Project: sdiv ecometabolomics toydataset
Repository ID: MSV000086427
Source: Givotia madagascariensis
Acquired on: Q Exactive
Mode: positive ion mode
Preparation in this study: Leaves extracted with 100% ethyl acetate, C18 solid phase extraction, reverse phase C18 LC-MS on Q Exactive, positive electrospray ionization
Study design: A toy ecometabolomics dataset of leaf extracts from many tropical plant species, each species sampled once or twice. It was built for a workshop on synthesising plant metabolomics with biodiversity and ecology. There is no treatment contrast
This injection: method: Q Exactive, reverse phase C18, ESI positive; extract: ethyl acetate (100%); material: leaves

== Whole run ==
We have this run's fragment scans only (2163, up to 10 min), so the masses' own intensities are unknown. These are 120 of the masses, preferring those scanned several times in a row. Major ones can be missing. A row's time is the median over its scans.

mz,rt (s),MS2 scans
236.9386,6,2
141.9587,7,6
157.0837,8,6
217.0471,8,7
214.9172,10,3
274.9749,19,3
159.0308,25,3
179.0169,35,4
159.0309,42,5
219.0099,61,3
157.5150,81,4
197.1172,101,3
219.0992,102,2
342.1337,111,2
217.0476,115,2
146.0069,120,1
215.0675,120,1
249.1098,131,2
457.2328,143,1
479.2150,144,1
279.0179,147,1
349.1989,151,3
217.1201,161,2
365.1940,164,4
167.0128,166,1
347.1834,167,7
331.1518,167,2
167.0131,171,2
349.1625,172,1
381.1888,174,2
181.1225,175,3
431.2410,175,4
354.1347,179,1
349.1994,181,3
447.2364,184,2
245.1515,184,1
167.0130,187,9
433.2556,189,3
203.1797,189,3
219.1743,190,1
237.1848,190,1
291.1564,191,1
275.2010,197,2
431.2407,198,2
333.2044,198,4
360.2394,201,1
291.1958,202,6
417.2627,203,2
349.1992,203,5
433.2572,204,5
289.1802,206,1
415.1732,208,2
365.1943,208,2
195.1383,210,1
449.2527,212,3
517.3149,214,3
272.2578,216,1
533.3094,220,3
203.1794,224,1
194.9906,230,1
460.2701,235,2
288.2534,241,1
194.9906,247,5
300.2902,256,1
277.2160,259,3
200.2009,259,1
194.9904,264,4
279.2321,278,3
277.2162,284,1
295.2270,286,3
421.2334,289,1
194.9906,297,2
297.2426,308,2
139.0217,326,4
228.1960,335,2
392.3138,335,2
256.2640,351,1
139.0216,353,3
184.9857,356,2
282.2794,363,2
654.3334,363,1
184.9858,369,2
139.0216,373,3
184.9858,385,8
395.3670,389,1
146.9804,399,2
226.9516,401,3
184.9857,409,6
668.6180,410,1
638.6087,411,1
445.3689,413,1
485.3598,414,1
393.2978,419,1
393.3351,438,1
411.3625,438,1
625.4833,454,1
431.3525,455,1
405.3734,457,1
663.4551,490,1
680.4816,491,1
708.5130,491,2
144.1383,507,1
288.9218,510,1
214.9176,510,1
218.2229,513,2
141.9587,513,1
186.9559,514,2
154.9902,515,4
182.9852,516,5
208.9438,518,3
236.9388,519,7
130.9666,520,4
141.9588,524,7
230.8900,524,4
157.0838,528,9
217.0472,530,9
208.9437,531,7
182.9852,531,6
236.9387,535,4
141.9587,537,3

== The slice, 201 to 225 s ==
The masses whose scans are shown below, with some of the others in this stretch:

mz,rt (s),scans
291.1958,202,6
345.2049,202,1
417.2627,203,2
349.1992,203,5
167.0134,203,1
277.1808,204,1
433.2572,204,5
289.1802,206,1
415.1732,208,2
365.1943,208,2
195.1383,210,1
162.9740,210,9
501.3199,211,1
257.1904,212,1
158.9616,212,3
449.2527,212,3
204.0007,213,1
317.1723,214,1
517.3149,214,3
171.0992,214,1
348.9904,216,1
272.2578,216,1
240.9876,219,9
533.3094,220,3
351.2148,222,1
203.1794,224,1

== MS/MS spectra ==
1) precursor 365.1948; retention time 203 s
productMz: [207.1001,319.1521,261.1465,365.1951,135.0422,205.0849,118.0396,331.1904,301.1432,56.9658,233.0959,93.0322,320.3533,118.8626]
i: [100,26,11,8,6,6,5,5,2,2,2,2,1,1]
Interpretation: Ion C18H30NaO6+, likely [M+Na]+ of C18H30O6; structure open.
Assigned peaks:
  135.0422 C6H8NaO2+
  205.0849 C10H14NaO3+
  207.1001 C10H16NaO3+
  261.1465 C14H22NaO3+
  319.1521 C16H24NaO5+ loss of C2H6O
  365.1951 precursor

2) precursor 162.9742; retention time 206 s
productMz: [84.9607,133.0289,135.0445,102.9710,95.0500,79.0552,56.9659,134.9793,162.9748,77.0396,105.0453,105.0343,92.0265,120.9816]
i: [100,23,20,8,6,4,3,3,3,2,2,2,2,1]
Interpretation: Likely calcium adduct ion: CaC3H7O3S+.

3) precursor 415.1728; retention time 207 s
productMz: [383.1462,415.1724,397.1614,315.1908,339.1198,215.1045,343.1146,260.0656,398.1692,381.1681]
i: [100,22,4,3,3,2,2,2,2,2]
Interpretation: Ranked ion formulas (unconfirmed): C19H31N2O4S2+, score 0.36; C18H27N2O9+, score 0.31.

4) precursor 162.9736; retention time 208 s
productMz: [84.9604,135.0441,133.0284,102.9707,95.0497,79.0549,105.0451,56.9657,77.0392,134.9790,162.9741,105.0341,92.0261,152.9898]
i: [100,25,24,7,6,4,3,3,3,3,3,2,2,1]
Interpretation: Likely calcium adduct ion: CaC3H7O3S+.

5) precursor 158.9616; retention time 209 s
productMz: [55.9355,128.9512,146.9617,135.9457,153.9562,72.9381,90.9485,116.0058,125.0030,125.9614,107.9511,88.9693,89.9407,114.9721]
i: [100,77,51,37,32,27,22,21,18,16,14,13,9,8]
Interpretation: Likely salt cluster ion.

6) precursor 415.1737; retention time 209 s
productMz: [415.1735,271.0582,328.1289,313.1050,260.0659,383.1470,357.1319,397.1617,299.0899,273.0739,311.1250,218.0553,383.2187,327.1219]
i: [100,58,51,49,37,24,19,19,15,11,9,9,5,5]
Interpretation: Ion formula probably C21H28NaO7+.
Assigned peaks:
  218.0553 C10H11NaO4+•
  260.0659 C12H13NaO5+•
  271.0582 C13H12NaO5+
  273.0739 C13H14NaO5+
  299.0899 C15H16NaO5+
  313.1050 C16H18NaO5+
  327.1219 C17H20NaO5+ loss of C4H8O2
  328.1289 C17H21NaO5+•
  357.1319 C18H22NaO6+ loss of C3H6O
  383.1470 C20H24NaO6+ loss of CH4O
  415.1735 precursor
Candidates for C21H28O7 [M+Na]+, with the chance of each:
  0.22 C=C1C(=O)OC2C=C(CO)CCC=C(C=O)C(OC)C(OC(=O)C(C)CC)C12
  0.03 C=C1C(=O)OC2C=C(CO)CCC=C(C(=O)OC)CC(OC(=O)C(C)CC)C12
  0.75 none of these

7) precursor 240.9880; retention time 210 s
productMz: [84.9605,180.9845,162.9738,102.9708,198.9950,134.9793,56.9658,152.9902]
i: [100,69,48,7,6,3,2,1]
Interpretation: Likely inorganic or metal-containing ion.

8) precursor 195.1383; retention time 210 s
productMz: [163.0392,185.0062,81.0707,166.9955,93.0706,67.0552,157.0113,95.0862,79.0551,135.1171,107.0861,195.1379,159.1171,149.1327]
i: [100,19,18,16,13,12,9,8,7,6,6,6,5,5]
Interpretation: Ion formula C12H19O2+; adduct and structure open. This ion alone may not settle the call. Some main peaks are unassigned, so the spectrum may be mixed.

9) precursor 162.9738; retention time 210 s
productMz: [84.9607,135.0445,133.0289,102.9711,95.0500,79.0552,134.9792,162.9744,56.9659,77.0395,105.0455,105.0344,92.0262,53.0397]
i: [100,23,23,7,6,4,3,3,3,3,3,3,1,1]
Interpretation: Likely calcium adduct ion: CaC3H7O3S+.

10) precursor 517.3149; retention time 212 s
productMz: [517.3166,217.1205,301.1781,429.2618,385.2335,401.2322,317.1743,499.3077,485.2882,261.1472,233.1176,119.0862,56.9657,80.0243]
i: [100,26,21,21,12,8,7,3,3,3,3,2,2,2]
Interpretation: Mass differences fit H2O to 499.3077.

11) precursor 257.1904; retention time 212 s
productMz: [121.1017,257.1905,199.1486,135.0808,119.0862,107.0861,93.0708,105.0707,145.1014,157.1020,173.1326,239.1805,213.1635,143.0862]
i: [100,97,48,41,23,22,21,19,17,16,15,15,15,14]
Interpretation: Ion formula C18H25O+; adduct and structure open.
Assigned peaks:
  93.0708 C7H9+
  105.0707 C8H9+
  107.0861 C8H11+
  119.0862 C9H11+
  121.1017 C9H13+
  135.0808 C9H11O+
  143.0862 C11H11+
  145.1014 C11H13+
  157.1020 C12H13+
  173.1326 C13H17+ loss of C5H8O
  199.1486 C15H19+ loss of C3H6O
  239.1805 C18H23+ loss of H2O
  257.1905 precursor

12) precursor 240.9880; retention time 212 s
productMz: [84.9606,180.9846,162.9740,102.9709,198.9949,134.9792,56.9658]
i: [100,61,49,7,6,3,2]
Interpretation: Likely inorganic or metal-containing ion.

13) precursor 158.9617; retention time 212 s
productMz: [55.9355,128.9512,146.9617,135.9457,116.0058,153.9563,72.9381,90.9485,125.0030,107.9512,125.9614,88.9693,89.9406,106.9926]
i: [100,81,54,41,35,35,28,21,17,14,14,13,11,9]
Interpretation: Likely salt cluster ion.

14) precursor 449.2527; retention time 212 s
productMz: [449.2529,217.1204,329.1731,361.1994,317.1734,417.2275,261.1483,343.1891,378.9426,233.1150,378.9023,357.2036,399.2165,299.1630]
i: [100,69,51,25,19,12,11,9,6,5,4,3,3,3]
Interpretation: Ion formula probably C25H37O7+. A better scan would help confirm this.

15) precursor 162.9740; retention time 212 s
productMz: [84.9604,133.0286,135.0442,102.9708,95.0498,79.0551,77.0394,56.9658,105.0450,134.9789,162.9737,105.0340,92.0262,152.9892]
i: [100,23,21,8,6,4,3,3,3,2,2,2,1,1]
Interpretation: Likely calcium adduct ion: CaC3H7O3S+.

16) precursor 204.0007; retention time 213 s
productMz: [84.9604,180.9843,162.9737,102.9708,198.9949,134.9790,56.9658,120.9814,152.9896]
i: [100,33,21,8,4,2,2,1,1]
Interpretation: Likely inorganic or metal-containing ion.

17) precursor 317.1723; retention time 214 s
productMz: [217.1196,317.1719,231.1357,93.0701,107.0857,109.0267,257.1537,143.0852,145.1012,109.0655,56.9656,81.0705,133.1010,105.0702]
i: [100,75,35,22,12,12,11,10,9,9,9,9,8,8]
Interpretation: Ion C17H26NaO4+, likely [M+Na]+ of C17H26O4; structure open.

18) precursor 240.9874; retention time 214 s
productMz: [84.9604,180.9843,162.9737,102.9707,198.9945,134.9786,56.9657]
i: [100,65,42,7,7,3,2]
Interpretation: Likely inorganic or metal-containing ion.

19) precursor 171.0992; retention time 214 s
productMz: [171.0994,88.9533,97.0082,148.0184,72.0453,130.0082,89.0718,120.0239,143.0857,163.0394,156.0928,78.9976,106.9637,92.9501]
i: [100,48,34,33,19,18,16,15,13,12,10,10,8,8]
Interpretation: Not annotated.

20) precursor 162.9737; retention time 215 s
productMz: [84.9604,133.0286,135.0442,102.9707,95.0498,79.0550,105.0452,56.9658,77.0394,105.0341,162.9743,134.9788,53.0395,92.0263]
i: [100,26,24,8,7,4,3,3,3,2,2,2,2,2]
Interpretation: Likely calcium adduct ion: CaC3H7O3S+.

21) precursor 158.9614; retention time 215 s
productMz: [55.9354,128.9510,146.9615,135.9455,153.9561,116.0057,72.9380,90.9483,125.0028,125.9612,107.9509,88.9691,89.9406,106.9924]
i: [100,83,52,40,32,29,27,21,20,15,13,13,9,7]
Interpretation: Likely salt cluster ion.

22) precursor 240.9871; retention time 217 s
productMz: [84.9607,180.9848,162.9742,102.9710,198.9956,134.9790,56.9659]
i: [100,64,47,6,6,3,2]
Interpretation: Likely inorganic or metal-containing ion.

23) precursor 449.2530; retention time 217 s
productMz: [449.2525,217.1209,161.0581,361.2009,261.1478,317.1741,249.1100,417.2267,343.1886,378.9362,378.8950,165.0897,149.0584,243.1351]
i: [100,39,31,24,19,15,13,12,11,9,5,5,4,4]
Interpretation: Ion formula probably C25H37O7+. A better scan would help confirm this.

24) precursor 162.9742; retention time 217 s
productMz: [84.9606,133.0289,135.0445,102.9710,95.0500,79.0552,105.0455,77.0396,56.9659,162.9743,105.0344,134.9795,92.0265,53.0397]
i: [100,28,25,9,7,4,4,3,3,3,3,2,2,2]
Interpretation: Likely calcium adduct ion: CaC3H7O3S+.

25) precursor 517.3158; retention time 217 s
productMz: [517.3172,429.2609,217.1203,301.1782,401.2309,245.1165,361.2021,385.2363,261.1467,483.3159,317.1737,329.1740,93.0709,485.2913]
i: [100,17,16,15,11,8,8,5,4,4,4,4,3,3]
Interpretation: Ion formula probably C30H45O7+. This ion alone may not settle the call.

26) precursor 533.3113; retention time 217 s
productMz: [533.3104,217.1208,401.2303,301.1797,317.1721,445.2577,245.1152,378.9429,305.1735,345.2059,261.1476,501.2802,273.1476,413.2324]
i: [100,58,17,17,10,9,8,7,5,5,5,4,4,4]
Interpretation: Ion formula probably C30H45O8+. This ion alone may not settle the call.

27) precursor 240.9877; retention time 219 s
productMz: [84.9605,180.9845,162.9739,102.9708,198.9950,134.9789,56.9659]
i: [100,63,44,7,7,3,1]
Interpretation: Likely inorganic or metal-containing ion.

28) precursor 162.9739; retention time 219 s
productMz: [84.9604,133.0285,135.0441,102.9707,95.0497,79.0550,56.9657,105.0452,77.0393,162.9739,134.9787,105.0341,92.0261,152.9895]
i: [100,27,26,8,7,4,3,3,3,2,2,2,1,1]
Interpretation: Likely calcium adduct ion: CaC3H7O3S+.

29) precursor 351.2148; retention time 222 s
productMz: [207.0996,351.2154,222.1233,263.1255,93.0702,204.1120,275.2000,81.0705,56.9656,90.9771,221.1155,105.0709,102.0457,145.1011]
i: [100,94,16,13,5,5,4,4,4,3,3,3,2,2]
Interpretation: Ion C18H32NaO5+, likely [M+Na]+ of C18H32O5; structure open.
Assigned peaks:
  93.0702 C7H9+
  207.0996 C10H16NaO3+
  263.1255 C13H20NaO4+ loss of C5H12O
  275.2000 C16H28NaO2+ loss of C2H4O3
  351.2154 precursor

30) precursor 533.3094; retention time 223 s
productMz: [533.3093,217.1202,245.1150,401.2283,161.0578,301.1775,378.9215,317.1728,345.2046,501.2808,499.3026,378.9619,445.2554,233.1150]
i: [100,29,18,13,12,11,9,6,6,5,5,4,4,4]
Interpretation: Not annotated.

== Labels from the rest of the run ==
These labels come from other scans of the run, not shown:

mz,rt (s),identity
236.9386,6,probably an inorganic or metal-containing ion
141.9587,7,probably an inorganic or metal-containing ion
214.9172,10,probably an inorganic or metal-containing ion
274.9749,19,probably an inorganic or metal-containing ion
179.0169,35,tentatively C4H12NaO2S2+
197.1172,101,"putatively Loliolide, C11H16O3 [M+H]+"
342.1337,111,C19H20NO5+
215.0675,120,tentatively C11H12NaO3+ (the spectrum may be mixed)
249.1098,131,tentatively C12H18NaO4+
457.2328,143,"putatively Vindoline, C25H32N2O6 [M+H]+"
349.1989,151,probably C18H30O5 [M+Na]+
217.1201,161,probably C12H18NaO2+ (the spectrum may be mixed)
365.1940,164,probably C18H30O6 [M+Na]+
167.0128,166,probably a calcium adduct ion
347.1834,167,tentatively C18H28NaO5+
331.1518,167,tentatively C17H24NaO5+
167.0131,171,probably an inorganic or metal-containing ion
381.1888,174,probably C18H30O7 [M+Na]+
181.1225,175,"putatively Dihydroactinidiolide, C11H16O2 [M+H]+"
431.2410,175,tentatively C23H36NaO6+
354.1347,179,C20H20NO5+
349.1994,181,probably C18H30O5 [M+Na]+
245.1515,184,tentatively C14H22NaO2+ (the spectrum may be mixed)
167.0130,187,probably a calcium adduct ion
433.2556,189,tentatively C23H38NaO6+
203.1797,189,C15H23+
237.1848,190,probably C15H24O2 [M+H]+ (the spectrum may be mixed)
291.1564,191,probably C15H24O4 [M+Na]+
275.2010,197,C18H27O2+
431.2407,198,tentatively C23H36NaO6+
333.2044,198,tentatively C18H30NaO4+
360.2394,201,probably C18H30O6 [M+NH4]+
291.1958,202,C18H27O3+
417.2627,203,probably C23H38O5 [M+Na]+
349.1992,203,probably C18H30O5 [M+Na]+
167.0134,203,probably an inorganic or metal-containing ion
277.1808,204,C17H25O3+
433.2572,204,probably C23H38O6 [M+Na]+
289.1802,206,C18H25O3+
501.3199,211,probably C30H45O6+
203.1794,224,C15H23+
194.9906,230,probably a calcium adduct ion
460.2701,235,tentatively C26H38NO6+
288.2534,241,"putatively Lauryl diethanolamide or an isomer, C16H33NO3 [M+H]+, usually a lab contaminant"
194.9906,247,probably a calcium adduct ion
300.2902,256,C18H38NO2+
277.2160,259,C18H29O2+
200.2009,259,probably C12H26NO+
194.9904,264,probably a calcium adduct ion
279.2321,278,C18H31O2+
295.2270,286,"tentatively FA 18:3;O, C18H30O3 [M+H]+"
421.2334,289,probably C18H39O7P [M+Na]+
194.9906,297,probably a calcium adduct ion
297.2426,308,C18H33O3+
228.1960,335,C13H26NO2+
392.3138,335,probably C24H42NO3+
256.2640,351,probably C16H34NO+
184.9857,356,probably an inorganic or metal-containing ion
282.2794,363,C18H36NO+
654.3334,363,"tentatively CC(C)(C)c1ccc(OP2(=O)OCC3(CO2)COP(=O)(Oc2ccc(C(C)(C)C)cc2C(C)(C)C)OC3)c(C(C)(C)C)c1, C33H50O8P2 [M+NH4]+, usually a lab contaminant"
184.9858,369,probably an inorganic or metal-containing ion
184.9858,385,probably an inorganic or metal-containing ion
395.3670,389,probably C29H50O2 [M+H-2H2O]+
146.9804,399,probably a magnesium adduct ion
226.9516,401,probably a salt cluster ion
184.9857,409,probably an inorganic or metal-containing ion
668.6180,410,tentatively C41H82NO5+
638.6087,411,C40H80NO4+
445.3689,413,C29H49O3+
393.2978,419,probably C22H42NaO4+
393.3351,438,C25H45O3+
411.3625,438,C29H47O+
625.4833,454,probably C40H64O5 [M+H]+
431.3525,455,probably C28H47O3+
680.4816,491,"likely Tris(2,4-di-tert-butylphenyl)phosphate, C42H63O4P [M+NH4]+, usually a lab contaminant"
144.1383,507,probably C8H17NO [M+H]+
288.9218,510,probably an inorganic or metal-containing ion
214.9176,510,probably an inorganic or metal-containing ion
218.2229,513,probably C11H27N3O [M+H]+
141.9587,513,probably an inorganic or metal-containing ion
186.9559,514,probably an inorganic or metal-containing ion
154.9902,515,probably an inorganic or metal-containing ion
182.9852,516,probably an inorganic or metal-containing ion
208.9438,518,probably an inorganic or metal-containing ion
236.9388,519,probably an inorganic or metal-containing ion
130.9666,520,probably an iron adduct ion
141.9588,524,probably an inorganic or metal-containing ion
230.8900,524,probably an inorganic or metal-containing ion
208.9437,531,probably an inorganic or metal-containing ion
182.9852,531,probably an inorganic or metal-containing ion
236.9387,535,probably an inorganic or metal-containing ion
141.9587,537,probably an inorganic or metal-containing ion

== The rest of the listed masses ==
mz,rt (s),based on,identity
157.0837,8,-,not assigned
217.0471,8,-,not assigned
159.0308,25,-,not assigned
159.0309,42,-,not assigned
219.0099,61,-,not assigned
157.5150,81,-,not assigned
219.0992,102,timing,probably [M+Na]+ of the molecule that gives 197.1172 (putatively Loliolide)
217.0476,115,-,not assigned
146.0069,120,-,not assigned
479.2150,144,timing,probably [M+Na]+ of the molecule that gives 457.2328 (putatively Vindoline)
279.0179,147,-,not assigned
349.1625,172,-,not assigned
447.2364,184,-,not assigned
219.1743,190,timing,probably [M+H-H2O]+ of the molecule that gives 237.1848 (C15H24O2)
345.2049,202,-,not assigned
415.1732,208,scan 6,tentatively C21H28NaO7+
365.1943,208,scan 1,probably C18H30O6 [M+Na]+
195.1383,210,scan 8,probably C12H19O2+ (the spectrum may be mixed)
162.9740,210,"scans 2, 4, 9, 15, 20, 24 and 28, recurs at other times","probably a calcium adduct ion (perhaps background, or a peak's tail)"
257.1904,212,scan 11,C18H25O+
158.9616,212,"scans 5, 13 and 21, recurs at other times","probably a salt cluster ion (perhaps background, or a peak's tail)"
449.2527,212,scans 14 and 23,tentatively C25H37O7+
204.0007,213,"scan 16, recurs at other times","probably an inorganic or metal-containing ion (perhaps background, or a peak's tail)"
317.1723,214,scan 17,probably C17H26O4 [M+Na]+
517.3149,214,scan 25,tentatively C30H45O7+
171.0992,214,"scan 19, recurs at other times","not assigned (perhaps background, or a peak's tail)"
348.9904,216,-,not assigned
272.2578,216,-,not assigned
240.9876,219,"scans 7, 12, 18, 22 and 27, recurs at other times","probably an inorganic or metal-containing ion (perhaps background, or a peak's tail)"
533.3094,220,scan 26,tentatively C30H45O8+
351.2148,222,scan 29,probably C18H32O5 [M+Na]+
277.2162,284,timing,probably [M+H-H2O]+ of the molecule that gives 295.2270 (tentatively FA 18:3;O)
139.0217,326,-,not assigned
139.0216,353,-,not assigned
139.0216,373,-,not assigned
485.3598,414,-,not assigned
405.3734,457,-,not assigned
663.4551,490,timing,"probably [M+H]+ of the molecule that gives 680.4816 (likely Tris(2,4-di-tert-butylphenyl)phosphate), usually a lab contaminant"
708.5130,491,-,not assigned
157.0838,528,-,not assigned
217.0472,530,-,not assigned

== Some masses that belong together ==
- At 101 s, 2 masses probably come from one molecule, putatively Loliolide (C11H16O3): 197.1172 [M+H]+ and 219.0992 [M+Na]+.
- At 143 s, 2 masses probably come from one molecule, putatively Vindoline (C25H32N2O6): 457.2328 [M+H]+ and 479.2150 [M+Na]+.
- At 190 s, 2 masses probably come from one molecule, C15H24O2: 237.1848 [M+H]+ and 219.1743 [M+H-H2O]+.
- At 286 s, 2 masses probably come from one molecule, tentatively FA 18:3;O (C18H30O3): 295.2270 [M+H]+ and 277.2162 [M+H-H2O]+.
- At 491 s, 2 masses probably come from one molecule, likely Tris(2,4-di-tert-butylphenyl)phosphate (C42H63O4P), usually a lab contaminant: 680.4816 [M+NH4]+ and 663.4551 [M+H]+.